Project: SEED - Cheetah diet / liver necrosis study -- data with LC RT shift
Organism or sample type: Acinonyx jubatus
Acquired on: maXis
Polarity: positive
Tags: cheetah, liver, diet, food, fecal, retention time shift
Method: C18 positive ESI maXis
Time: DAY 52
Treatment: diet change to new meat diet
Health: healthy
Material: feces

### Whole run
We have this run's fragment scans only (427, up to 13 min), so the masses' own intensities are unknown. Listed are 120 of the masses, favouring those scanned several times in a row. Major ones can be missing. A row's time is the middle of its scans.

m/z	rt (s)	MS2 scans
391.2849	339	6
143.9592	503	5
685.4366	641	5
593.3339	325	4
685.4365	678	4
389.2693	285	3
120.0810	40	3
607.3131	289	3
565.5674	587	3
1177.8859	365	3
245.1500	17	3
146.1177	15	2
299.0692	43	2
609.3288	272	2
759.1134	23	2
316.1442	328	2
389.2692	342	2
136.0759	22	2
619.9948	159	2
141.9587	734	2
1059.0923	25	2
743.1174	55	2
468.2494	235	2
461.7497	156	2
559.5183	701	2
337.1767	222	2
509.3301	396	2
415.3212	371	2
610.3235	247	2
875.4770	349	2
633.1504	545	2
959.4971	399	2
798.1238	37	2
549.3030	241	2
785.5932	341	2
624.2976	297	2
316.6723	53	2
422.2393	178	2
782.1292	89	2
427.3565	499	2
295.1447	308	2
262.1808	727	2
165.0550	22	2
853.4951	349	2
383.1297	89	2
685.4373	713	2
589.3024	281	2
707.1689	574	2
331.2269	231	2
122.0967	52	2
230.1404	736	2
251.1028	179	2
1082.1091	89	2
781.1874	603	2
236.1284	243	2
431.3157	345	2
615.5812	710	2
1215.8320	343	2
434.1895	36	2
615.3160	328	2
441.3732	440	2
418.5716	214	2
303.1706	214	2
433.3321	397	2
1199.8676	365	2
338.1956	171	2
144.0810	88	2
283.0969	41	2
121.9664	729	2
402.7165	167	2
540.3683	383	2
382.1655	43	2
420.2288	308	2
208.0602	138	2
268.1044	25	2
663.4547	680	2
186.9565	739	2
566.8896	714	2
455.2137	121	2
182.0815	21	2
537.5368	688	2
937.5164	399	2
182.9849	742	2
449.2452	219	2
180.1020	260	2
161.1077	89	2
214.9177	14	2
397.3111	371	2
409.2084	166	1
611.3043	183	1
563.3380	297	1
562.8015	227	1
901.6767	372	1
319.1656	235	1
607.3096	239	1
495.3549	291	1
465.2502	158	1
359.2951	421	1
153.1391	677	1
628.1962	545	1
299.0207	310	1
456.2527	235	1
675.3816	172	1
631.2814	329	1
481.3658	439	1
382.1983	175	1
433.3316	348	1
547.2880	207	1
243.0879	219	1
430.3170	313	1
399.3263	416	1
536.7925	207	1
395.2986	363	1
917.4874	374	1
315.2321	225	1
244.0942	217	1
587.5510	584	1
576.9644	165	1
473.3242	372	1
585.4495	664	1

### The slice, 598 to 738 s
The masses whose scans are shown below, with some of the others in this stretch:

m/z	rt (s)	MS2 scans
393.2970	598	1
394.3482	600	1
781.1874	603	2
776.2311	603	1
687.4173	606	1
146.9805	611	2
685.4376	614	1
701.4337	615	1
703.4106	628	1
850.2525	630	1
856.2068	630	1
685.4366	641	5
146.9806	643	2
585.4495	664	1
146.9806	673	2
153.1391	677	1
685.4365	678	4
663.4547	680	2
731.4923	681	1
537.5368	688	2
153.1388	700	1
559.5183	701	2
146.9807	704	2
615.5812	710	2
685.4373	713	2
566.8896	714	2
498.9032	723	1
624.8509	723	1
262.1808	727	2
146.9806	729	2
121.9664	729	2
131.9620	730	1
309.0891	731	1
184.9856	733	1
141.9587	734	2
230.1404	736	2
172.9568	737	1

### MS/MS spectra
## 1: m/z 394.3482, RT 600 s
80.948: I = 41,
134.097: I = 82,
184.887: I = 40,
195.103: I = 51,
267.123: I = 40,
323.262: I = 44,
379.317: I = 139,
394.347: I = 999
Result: The ion is C28H44N+. This scan alone may not settle the call.

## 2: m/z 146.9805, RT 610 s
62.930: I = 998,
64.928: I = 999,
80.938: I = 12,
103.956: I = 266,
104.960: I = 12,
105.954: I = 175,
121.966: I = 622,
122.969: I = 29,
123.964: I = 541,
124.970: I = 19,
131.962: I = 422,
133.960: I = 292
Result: Likely inorganic or metal-containing ion.

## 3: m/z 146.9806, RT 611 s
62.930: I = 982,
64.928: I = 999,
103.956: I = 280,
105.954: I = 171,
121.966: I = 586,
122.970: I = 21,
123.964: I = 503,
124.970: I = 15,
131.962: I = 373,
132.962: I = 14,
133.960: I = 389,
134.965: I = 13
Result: Likely inorganic or metal-containing ion.

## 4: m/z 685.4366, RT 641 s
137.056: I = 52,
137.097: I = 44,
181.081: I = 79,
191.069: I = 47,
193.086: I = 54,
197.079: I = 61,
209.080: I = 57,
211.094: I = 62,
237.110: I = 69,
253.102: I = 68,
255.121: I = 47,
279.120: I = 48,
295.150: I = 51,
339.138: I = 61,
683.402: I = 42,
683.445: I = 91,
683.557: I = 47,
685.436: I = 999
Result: Best ion formula, uncertain: C42H63NaO4P+. Another ion of the same compound would help confirm this.

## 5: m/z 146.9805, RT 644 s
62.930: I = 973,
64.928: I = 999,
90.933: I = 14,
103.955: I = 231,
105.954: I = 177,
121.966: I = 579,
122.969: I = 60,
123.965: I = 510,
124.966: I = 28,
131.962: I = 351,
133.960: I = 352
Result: Likely inorganic or metal-containing ion.

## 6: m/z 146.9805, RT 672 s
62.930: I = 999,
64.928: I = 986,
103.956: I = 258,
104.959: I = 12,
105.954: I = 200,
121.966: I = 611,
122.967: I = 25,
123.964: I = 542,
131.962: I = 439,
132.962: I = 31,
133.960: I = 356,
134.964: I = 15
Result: Likely inorganic or metal-containing ion.

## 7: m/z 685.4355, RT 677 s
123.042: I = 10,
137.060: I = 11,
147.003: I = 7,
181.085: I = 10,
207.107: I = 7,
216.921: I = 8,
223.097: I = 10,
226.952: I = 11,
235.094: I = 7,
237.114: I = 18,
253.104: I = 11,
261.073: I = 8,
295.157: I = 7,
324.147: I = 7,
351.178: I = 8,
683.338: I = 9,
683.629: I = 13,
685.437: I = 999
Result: Best ion formula, uncertain: C42H63NaO4P+. This scan alone may not settle the call.

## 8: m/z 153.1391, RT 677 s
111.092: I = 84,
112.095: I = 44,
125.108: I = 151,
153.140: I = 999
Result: The ion is C9H17N2+. This scan alone may not settle the call.
Peak assignments:
- 153.140 precursor
- 125.108 C7H13N2+ (loss of C2H4)
- 111.092 C6H11N2+ (loss of C3H6)

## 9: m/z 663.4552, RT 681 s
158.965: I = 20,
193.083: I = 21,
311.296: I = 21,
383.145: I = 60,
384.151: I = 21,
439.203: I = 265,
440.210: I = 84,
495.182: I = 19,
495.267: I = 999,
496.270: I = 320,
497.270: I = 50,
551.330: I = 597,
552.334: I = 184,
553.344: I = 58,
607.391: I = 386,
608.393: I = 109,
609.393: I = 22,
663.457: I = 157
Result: Level 2: Tris(2,4-di-tert-butylphenyl)phosphate | C42H63O4P | [M+H]+ | c1c(C(C)(C)C)ccc(OP(=O)(Oc2ccc(C(C)(C)C)cc2C(C)(C)C)Oc2ccc(C(C)(C)C)cc2C(C)(C)C)c1C(C)(C)C Isomers are not excluded.
Peak assignments:
- 663.457 precursor
- 607.391 C38H56O4P+ (loss of C4H8)
- 551.330 C34H48O4P+
- 495.267 C30H40O4P+
- 439.203 C26H32O4P+

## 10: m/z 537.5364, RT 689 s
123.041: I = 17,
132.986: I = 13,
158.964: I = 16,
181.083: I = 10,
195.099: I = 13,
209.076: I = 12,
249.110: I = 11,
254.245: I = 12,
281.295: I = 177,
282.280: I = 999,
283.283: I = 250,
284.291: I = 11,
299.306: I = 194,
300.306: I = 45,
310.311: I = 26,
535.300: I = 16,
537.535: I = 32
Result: Tentatively N-[2-(hexadecanoylamino)ethyl]hexadecanamide, CCCCCCCCCCCCCCCC(=O)NCCNC(=O)CCCCCCCCCCCCCCC or a related isomer (C34H68N2O2, [M+H]+). Class: Fatty Acyls.
Peak assignments:
- 537.535 precursor
- 299.306 C18H39N2O+
- 282.280 C18H36NO+
- 281.295 C18H37N2+

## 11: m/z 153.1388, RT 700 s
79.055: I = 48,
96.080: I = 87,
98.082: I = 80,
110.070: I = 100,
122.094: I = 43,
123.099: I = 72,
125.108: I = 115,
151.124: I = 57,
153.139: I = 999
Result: The ion is C9H17N2+.

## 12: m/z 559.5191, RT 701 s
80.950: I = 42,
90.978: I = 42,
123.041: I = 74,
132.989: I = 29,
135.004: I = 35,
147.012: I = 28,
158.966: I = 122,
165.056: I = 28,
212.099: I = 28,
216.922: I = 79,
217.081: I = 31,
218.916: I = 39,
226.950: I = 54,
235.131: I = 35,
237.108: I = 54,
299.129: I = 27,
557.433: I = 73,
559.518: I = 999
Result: Likely inorganic or metal-containing ion. This scan alone may not settle the call.

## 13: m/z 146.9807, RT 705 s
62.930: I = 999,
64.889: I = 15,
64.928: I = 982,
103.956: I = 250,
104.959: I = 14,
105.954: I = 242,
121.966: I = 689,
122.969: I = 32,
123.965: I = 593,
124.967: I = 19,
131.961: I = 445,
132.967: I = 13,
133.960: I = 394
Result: Likely inorganic or metal-containing ion.

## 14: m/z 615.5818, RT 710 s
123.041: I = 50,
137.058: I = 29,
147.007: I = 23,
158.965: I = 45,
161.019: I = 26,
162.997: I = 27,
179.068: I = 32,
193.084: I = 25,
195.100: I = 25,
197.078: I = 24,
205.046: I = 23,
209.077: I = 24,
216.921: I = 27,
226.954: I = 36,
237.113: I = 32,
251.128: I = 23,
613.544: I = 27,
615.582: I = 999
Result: Best ion formula, uncertain: C38H76N2NaO2+. Another ion of the same compound would help confirm this.

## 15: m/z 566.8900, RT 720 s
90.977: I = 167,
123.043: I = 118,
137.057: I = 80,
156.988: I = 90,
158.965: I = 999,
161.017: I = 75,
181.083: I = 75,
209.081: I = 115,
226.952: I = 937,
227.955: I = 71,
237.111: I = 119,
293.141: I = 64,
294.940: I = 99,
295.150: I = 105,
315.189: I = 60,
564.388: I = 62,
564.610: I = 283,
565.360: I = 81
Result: Likely salt cluster ion.

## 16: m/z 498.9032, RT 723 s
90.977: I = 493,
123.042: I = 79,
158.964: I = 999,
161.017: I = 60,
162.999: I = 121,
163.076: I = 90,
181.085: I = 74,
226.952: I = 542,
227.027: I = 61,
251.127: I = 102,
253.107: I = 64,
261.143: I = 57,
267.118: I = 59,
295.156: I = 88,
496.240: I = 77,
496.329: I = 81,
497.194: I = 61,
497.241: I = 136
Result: Likely salt cluster ion. This scan alone may not settle the call.

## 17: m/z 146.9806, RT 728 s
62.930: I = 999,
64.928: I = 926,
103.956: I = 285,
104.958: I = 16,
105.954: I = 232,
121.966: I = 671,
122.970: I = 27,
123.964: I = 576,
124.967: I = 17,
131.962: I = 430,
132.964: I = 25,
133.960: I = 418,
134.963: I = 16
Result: Likely inorganic or metal-containing ion.

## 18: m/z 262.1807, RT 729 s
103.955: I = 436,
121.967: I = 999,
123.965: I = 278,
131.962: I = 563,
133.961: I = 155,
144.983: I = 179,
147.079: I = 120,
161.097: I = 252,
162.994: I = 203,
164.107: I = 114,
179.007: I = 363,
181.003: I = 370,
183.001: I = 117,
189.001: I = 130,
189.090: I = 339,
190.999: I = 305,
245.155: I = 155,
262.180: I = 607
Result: The ion is C16H24NO2+. This scan alone may not settle the call. Some main peaks are unassigned, so the spectrum may be mixed.

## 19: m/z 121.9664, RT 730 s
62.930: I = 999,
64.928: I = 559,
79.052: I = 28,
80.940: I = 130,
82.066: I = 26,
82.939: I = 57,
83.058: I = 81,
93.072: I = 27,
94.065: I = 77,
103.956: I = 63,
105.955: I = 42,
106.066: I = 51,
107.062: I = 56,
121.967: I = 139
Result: Likely inorganic or metal-containing ion.

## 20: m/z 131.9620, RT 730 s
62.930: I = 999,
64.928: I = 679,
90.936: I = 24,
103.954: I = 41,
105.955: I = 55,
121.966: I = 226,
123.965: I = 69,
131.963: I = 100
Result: Likely inorganic or metal-containing ion.

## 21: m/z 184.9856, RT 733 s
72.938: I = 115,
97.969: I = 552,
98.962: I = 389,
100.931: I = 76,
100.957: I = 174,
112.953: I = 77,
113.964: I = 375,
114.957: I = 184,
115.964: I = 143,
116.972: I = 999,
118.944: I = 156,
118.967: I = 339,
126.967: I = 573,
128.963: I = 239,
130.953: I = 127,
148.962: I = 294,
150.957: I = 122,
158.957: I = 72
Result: Likely inorganic or metal-containing ion.

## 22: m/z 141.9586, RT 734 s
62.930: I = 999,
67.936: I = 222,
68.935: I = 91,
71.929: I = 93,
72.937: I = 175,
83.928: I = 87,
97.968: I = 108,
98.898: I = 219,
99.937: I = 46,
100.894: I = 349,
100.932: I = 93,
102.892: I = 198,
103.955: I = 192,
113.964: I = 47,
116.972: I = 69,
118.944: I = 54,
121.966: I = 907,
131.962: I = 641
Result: Likely inorganic or metal-containing ion.

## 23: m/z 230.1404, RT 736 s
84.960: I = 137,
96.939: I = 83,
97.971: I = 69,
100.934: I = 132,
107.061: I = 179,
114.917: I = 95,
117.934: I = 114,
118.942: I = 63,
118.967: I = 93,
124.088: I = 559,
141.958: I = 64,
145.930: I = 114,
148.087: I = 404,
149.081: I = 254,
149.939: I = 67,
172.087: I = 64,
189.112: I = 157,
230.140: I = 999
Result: Best ion formula, uncertain: C12H16N5+.
Peak assignments:
- 230.140 precursor
- 172.087 C10H10N3+ (loss of C2H6N2)
- 149.081 C7H9N4+ (loss of C5H7N)
- 148.087 C8H10N3+ (loss of C4H6N2)
- 124.088 C6H10N3+
- 107.061 C6H7N2+

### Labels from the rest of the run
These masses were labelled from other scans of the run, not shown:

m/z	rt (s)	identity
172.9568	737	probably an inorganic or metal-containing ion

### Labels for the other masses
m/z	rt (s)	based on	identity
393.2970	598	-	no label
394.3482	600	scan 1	probably C28H44N+
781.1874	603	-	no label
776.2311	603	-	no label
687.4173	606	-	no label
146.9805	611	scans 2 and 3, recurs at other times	probably an inorganic or metal-containing ion (perhaps background, or a peak's tail)
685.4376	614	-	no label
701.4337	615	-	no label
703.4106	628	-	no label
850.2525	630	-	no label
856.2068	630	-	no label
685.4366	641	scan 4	tentatively C42H63NaO4P+
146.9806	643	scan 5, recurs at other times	probably an inorganic or metal-containing ion (perhaps background, or a peak's tail)
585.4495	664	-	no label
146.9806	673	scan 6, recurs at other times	probably an inorganic or metal-containing ion (perhaps background, or a peak's tail)
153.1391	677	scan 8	probably C9H17N2+
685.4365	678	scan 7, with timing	probably [M+Na]+ of the molecule that gives 663.4547 (putatively Tris(2,4-di-tert-butylphenyl)phosphate), usually a lab contaminant
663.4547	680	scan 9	putatively Tris(2,4-di-tert-butylphenyl)phosphate, C42H63O4P [M+H]+, usually a lab contaminant
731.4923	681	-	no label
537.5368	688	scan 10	tentatively N-[2-(hexadecanoylamino)ethyl]hexadecanamide or an isomer, C34H68N2O2 [M+H]+, usually a lab contaminant
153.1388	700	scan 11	probably C9H17N2+
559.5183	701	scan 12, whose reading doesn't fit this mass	no label
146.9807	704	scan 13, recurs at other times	probably an inorganic or metal-containing ion (perhaps background, or a peak's tail)
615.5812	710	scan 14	tentatively C38H76N2NaO2+
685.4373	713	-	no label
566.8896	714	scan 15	probably a salt cluster ion
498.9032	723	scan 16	probably a salt cluster ion
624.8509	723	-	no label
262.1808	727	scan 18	probably C16H24NO2+ (the spectrum may be mixed)
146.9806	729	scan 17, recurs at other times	probably an inorganic or metal-containing ion (perhaps background, or a peak's tail)
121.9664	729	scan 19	probably an inorganic or metal-containing ion
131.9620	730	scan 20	probably an inorganic or metal-containing ion
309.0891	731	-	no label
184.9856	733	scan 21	probably an inorganic or metal-containing ion
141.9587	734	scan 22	probably an inorganic or metal-containing ion
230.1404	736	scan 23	tentatively C12H16N5+

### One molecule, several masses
- At 680 s, 2 masses probably come from one molecule, putatively Tris(2,4-di-tert-butylphenyl)phosphate (C42H63O4P), usually a lab contaminant: 663.4547 [M+H]+ and 685.4365 [M+Na]+.